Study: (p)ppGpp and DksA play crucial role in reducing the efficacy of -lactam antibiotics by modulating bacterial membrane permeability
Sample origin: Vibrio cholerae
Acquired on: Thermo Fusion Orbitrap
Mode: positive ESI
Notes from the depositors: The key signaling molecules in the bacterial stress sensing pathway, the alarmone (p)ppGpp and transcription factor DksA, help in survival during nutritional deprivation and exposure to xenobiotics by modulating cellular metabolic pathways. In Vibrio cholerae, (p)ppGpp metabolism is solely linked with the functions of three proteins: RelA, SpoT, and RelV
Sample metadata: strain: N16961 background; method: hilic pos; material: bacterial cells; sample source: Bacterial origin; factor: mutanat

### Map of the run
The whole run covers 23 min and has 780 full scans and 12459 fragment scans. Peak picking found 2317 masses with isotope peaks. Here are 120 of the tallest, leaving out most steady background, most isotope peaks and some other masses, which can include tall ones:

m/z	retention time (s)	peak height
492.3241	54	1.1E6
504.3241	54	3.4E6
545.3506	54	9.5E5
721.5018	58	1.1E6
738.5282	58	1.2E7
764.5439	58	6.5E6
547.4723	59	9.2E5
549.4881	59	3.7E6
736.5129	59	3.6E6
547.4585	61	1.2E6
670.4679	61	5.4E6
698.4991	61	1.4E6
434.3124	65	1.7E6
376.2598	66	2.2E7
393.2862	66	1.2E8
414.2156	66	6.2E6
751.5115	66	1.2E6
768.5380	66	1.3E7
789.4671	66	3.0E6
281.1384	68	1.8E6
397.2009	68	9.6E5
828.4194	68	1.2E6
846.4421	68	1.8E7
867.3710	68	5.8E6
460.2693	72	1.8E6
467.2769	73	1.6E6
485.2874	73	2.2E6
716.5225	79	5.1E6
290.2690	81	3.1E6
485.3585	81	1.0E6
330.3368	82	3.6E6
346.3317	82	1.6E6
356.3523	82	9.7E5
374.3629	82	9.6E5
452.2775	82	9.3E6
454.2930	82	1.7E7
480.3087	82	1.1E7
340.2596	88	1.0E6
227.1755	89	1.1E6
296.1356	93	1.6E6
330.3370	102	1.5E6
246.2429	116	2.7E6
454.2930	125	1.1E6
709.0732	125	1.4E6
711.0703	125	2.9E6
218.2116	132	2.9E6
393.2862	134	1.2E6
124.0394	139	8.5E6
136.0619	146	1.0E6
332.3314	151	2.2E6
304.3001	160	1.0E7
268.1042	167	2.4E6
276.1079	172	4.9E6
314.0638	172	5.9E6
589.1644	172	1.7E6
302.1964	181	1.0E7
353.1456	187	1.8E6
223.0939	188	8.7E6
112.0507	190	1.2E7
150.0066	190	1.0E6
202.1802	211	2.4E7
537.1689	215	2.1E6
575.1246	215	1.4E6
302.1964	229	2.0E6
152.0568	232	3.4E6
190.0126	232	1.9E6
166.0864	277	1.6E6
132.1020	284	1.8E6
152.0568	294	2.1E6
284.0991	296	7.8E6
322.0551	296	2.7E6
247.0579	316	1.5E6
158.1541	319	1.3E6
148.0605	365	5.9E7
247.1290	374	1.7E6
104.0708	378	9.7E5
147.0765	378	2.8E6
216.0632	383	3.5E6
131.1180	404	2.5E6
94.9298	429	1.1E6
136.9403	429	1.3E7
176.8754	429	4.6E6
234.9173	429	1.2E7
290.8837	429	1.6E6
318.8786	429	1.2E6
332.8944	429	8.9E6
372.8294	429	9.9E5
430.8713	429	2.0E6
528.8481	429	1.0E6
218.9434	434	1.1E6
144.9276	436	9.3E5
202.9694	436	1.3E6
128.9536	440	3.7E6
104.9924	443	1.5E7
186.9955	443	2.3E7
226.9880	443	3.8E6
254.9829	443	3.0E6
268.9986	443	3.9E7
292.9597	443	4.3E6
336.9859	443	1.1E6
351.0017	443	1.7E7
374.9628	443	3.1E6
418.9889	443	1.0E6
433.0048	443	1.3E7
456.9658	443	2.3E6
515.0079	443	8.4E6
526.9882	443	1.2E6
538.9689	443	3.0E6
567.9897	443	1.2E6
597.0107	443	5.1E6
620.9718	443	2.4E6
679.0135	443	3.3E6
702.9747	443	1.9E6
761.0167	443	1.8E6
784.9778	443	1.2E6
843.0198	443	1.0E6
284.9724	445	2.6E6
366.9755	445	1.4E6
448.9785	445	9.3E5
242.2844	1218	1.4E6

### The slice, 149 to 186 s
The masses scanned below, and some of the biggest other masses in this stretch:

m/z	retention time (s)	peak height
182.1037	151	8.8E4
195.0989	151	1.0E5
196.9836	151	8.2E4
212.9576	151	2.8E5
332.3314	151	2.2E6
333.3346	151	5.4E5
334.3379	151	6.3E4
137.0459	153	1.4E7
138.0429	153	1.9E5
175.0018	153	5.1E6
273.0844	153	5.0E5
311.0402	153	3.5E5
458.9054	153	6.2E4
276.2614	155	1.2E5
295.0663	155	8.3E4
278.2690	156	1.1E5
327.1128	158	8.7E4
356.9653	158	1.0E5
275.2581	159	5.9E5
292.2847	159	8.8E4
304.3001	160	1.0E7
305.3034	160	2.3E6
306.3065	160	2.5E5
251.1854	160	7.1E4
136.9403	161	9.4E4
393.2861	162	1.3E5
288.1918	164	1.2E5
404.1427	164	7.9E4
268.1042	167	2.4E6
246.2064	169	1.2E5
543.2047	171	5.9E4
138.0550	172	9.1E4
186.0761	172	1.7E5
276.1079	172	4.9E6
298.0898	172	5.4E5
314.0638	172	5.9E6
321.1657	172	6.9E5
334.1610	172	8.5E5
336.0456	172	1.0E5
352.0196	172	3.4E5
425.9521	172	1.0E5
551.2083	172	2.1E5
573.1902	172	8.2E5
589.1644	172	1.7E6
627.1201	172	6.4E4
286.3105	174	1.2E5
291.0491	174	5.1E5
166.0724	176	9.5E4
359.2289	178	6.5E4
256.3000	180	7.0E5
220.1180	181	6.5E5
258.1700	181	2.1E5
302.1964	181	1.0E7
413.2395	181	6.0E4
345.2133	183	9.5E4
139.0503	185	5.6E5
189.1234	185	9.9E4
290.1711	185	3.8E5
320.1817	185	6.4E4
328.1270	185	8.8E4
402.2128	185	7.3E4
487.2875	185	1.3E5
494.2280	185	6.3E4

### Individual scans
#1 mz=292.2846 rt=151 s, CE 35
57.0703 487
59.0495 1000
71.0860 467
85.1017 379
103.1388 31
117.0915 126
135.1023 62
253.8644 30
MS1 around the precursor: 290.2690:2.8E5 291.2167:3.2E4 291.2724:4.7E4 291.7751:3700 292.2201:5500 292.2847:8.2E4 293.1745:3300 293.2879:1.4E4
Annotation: Likely formula C16H34O3 ([M+NH4]+, ion C16H38NO3+).
Peak assignments: 57.0703: C4H9+ | 59.0495: C3H7O+ | 71.0860: C5H11+ | 85.1017: C6H13+ | 117.0915: C6H13O2+ | 135.1023: C6H15O3+

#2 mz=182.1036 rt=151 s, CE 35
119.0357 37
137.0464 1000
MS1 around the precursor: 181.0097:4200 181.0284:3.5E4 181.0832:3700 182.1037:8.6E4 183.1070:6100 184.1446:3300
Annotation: Composition C7H12N5O+; not identified further.
Peak assignments: 137.0464: C5H5N4O+

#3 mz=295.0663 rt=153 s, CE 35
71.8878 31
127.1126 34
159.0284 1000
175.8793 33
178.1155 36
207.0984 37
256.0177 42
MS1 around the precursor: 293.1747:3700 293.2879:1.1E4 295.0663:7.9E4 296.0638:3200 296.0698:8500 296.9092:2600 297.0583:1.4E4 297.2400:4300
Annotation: Composition C10H8N8NaO2+; not identified further. Another ion of the same compound would help confirm this.
Peak assignments: 159.0284: C5H4N4NaO+

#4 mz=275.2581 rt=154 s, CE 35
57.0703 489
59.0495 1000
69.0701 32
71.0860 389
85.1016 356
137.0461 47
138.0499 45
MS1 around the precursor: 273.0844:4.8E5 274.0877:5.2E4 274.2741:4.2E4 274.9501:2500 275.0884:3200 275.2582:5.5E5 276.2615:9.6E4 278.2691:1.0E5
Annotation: Likely formula C16H34O3 ([M+H]+, ion C16H35O3+).
Candidates for C16H34O3 [M+H]+, with the chance of each: 1-(1-decoxypropan-2-yloxy)propan-2-ol, CCCCCCCCCCOCC(C)OCC(C)O 11% | CC(C)CCCC(C)CCOCC(C)OCC(C)O (in silico) 8% | other 81%
Peak assignments: 57.0703: C4H9+ | 59.0495: C3H7O+ | 71.0860: C5H11+ | 85.1016: C6H13+

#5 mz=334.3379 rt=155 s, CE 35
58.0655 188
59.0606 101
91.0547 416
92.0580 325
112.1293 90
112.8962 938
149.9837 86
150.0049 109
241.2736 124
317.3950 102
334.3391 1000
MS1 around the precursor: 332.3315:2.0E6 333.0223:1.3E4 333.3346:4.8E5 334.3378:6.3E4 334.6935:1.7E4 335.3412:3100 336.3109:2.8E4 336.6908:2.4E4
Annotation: Tentative composition C23H42N+. The selected precursor is its M+2 isotope peak.

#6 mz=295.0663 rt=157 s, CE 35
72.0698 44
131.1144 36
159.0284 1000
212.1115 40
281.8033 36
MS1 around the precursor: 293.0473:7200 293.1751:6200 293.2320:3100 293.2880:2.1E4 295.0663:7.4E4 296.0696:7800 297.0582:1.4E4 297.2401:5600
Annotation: Composition C10H8N8NaO2+; not identified further. Another ion of the same compound would help confirm this.
Peak assignments: 159.0284: C5H4N4NaO+

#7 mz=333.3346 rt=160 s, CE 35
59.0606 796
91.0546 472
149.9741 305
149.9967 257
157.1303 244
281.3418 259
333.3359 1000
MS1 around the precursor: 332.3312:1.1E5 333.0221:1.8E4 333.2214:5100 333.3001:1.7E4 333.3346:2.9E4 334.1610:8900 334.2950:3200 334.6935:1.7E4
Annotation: Tentative composition C23H42N+. The selected precursor is its M+1 isotope peak. The spectrum may be mixed.

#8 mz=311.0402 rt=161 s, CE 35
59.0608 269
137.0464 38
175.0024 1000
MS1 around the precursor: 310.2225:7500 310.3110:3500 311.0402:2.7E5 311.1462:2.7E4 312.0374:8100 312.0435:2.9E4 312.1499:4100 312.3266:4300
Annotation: Appears at about the same time as scan 3, and the two masses fit one molecule, C10H8N8O2, as [M+Na]+ there and [M+K]+ here. So this ion is probably C10H8KN8O2+.
Peak assignments: 175.0024: C5H4KN4O+

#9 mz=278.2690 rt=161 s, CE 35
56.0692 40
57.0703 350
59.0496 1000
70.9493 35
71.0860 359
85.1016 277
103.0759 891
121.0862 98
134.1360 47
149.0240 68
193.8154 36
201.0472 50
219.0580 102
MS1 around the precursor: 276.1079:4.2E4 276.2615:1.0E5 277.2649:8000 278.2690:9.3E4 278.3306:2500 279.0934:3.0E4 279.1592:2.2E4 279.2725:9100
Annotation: Tentatively 1-[2-(2-methoxyethoxy)ethoxy]decane, CCCCCCCCCCOCCOCCOC or a related isomer (C15H32O3, [M+NH4]+). Likely class: Organooxygen compounds.
Peak assignments: 57.0703: C4H9+ | 59.0496: C3H7O+ | 71.0860: C5H11+ | 85.1016: C6H13+ | 103.0759: C5H11O2+ | 121.0862: C5H13O3+

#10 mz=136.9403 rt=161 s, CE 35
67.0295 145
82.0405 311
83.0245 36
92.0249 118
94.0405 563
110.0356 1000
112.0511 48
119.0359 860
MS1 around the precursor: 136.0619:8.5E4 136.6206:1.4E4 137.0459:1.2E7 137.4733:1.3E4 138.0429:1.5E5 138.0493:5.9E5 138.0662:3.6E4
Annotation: Formula: undetermined. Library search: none. The spectrum may be mixed.

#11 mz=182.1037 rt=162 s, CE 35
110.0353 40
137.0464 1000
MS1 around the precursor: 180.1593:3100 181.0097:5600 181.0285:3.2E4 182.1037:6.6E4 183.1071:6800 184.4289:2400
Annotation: Tentative composition C7H12N5O+.
Peak assignments: 110.0353: C4H4N3O+ | 137.0464: C5H5N4O+

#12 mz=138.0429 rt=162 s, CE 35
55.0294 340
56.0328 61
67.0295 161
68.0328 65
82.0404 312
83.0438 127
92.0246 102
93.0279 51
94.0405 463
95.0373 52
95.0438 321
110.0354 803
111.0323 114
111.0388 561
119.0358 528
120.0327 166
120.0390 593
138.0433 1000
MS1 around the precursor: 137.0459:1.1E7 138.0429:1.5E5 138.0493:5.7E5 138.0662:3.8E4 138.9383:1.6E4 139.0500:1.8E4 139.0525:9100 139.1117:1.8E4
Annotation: Formula: undetermined. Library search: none. The spectrum may be mixed.

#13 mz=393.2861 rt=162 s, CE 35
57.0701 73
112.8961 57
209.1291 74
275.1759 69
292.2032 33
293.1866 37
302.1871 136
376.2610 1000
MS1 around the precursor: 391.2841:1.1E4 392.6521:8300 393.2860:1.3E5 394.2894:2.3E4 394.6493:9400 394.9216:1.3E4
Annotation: Tentatively CC(C)(C)C(=O)Nc1cc(NC(=O)C(C)(C)C)cc(NC(=O)C(C)(C)C)c1 or a related isomer (C21H33N3O3, [M+NH4]+).
Candidates for C21H33N3O3 [M+NH4]+, with the chance of each: CC(C)(C)C(=O)Nc1cc(NC(=O)C(C)(C)C)cc(NC(=O)C(C)(C)C)c1 36% | other 64%
Peak assignments: 57.0701: C4H9+ | 209.1291: C11H17N2O2+ | 275.1759: C16H23N2O2+ | 376.2610: C21H34N3O3+

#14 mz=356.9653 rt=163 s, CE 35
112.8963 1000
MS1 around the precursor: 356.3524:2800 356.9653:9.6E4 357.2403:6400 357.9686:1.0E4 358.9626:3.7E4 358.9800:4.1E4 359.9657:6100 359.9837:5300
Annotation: Reads as inorganic or metal-containing ion.

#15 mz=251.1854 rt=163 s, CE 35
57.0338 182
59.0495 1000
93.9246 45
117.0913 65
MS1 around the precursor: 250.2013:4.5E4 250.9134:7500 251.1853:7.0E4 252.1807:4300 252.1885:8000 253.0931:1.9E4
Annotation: Tentatively Tetrapropylene glycol, CC(O)COC(C)COC(C)COC(C)CO or a related isomer (C12H26O5, [M+H]+). Likely class: Organooxygen compounds.
Candidates for C12H26O5 [M+H]+, with the chance of each: Tetrapropylene glycol, CC(O)COC(C)COC(C)COC(C)CO 38% | CC(O)COCC(C)OC(C)COCC(C)O 7% | 1-[2-[2-(2-hydroxypropoxy)propoxy]propoxy]propan-2-ol, CC(O)COCC(C)OCC(C)OCC(C)O 6% | 3-[3-[3-(3-hydroxypropoxy)propoxy]propoxy]propan-1-ol, OCCCOCCCOCCCOCCCO 4% | other 45%
Peak assignments: 57.0338: C3H5O+ | 59.0495: C3H7O+ | 117.0913: C6H13O2+

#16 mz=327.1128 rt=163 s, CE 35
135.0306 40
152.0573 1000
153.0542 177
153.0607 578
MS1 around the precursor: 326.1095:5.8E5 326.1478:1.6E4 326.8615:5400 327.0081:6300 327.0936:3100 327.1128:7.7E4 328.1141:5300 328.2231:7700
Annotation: Tentative composition C12H16N5O6+. The selected precursor is its M+1 isotope peak.

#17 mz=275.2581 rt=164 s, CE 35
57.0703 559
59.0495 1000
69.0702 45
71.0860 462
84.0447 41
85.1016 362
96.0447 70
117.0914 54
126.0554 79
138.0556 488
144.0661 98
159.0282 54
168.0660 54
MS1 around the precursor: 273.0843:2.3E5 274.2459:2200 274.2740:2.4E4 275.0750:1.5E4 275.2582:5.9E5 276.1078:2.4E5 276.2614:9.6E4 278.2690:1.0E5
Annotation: Likely formula C16H34O3 ([M+H]+, ion C16H35O3+).
Candidates for C16H34O3 [M+H]+, with the chance of each: 1-(1-decoxypropan-2-yloxy)propan-2-ol, CCCCCCCCCCOCC(C)OCC(C)O 34% | 2-(2-decoxypropoxy)propan-1-ol, CCCCCCCCCCOC(C)COC(C)CO 6% | other 60%
Peak assignments: 57.0703: C4H9+ | 59.0495: C3H7O+ | 69.0702: C5H9+ | 71.0860: C5H11+ | 85.1016: C6H13+ | 117.0914: C6H13O2+

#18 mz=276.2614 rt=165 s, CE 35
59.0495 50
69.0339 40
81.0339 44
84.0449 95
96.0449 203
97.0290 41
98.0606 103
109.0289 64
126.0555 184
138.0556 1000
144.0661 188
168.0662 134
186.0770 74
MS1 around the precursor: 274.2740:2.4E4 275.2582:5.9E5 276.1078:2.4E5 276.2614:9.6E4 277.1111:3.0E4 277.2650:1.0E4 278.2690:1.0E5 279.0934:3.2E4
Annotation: Tentative composition C16H35O3+. The selected precursor is its M+1 isotope peak. The spectrum may be mixed.

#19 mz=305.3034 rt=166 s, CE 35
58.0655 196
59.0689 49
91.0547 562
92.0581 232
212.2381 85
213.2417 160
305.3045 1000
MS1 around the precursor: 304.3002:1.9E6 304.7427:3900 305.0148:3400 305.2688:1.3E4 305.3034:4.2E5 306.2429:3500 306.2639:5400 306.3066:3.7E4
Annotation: Composition C21H38N+; not identified further. The selected precursor is its M+1 isotope peak.

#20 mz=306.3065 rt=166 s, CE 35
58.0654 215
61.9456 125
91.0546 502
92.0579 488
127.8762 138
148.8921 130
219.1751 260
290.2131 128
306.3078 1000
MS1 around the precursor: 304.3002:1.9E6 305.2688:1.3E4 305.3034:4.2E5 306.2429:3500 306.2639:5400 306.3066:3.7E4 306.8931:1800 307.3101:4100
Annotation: Tentative composition C21H38N+. The selected precursor is its M+2 isotope peak.

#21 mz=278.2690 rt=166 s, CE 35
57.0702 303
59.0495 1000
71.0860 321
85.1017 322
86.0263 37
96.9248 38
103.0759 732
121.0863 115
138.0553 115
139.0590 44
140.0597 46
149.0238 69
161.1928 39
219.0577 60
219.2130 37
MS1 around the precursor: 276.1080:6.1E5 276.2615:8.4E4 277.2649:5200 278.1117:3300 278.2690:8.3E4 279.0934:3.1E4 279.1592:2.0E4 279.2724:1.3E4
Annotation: Tentatively 1-[2-(2-methoxyethoxy)ethoxy]decane, CCCCCCCCCCOCCOCCOC or a related isomer (C15H32O3, [M+NH4]+). Likely class: Organooxygen compounds.
Peak assignments: 57.0702: C4H9+ | 59.0495: C3H7O+ | 71.0860: C5H11+ | 85.1017: C6H13+ | 103.0759: C5H11O2+ | 121.0863: C5H13O3+

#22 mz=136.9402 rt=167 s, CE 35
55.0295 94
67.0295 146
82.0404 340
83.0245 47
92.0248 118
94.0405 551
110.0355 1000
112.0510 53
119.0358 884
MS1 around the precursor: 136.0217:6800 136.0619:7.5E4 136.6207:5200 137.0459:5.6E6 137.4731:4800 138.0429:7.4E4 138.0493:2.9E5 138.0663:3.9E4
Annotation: Formula: undetermined. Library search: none. The spectrum may be mixed.

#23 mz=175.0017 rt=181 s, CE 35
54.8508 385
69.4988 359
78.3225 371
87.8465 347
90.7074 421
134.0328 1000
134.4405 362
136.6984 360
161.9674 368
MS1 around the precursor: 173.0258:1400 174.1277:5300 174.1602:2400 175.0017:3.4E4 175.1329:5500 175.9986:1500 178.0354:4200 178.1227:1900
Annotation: Composition C5H4KN4O+; not identified further. Another ion of the same compound would help confirm this. Much of the strong signal is not assigned to this ion.

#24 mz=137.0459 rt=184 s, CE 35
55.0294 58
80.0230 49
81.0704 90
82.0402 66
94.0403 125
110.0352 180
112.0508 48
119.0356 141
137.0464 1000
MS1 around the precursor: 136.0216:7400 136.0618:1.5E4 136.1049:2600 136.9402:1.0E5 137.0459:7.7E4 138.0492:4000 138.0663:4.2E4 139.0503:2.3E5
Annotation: Comes out with scan 23, and together they fit one molecule, C5H4N4O, as [M+K]+ there and [M+H]+ here. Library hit: Hypoxanthine; C5H4N4O; [M+H]+; O=c1[nH]cnc2[nH]cnc12. Compound class: Organoheterocyclic compounds / Imidazopyrimidines.
Peak assignments: 55.0294: C2H3N2+ | 82.0402: C3H4N3+ | 94.0403: C4H4N3+ | 110.0352: C4H4N3O+ | 119.0356: C5H3N4+ | 137.0464: C5H5N4O+ precursor

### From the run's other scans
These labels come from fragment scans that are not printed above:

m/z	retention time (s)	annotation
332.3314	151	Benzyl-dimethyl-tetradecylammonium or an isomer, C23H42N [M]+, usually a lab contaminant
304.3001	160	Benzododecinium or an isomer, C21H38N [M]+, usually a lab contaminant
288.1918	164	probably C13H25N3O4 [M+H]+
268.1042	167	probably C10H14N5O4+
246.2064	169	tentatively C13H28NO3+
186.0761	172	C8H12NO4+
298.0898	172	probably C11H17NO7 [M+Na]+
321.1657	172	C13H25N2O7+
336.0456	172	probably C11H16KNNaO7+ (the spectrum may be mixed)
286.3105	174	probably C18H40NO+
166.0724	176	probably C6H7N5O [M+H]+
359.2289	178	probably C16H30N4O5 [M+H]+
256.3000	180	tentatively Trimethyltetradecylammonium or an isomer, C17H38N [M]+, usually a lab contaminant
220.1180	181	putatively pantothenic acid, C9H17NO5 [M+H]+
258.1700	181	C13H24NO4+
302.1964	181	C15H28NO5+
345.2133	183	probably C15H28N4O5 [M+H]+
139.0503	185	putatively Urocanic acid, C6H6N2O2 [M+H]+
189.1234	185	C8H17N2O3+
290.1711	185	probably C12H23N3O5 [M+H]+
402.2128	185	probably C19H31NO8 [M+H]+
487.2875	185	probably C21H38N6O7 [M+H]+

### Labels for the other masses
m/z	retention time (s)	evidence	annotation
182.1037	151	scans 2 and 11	C7H12N5O+
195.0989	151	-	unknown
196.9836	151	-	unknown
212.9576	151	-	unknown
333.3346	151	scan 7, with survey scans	probably an isotope peak of 332.3314
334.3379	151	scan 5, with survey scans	probably an isotope peak of 332.3314
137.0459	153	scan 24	putatively Hypoxanthine, C5H4N4O [M+H]+
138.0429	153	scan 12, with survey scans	probably an isotope peak of 137.0459
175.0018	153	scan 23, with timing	probably [M+K]+ of the molecule that gives 137.0459 (putatively Hypoxanthine)
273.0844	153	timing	probably [2M+H]+ of the molecule that gives 137.0459 (putatively Hypoxanthine)
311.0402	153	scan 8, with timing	probably [2M+K]+ of the molecule that gives 137.0459 (putatively Hypoxanthine)
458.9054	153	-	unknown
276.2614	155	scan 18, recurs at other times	perhaps an isotope peak of C16H35O3+ (perhaps background, or a peak's tail)
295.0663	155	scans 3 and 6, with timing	probably [2M+Na]+ of the molecule that gives 137.0459 (putatively Hypoxanthine)
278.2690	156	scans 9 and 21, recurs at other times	tentatively 1-[2-(2-methoxyethoxy)ethoxy]decane or an isomer, C15H32O3 [M+NH4]+, usually a lab contaminant (perhaps background, or a peak's tail)
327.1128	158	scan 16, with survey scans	probably an isotope peak of 326.1096
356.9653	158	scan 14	probably an inorganic or metal-containing ion
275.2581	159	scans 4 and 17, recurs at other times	probably C16H34O3 [M+H]+ (perhaps background, or a peak's tail)
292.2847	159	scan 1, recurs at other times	probably C16H34O3 [M+NH4]+ (perhaps background, or a peak's tail)
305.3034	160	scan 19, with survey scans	probably an isotope peak of 304.3001
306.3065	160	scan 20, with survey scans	probably an isotope peak of 304.3001
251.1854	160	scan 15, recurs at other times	tentatively Tetrapropylene glycol or an isomer, C12H26O5 [M+H]+, usually a lab contaminant (perhaps background, or a peak's tail)
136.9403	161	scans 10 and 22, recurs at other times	unknown (perhaps background, or a peak's tail)
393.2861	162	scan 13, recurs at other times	tentatively CC(C)(C)C(=O)Nc1cc(NC(=O)C(C)(C)C)cc(NC(=O)C(C)(C)C)c1 or an isomer, C21H33N3O3 [M+NH4]+, usually a lab contaminant (perhaps background, or a peak's tail)
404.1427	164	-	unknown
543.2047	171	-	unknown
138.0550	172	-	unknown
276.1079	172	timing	probably [M+H]+ of the molecule that gives 298.0898 (C11H17NO7)
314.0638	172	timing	probably [M+K]+ of the molecule that gives 298.0898 (C11H17NO7)
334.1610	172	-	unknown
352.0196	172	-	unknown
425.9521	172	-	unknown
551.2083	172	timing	probably [2M+H]+ of the molecule that gives 298.0898 (C11H17NO7)
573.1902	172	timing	probably [2M+Na]+ of the molecule that gives 298.0898 (C11H17NO7)
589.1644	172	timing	probably [2M+K]+ of the molecule that gives 298.0898 (C11H17NO7)
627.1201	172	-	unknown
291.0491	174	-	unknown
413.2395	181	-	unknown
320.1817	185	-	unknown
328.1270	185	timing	probably [M+K]+ of the molecule that gives 290.1711 (C12H23N3O5)
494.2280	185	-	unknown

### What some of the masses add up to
- At 153 s, 5 masses probably come from one molecule, putatively Hypoxanthine (C5H4N4O): 137.0459 [M+H]+, 175.0018 [M+K]+, 273.0844 [2M+H]+, 295.0663 [2M+Na]+ and 311.0402 [2M+K]+.
- At 172 s, 6 masses probably come from one molecule, C11H17NO7: 298.0898 [M+Na]+, 276.1079 [M+H]+, 314.0638 [M+K]+, 551.2083 [2M+H]+, 573.1902 [2M+Na]+ and 589.1644 [2M+K]+.
- At 185 s, 2 masses probably come from one molecule, C12H23N3O5: 290.1711 [M+H]+ and 328.1270 [M+K]+.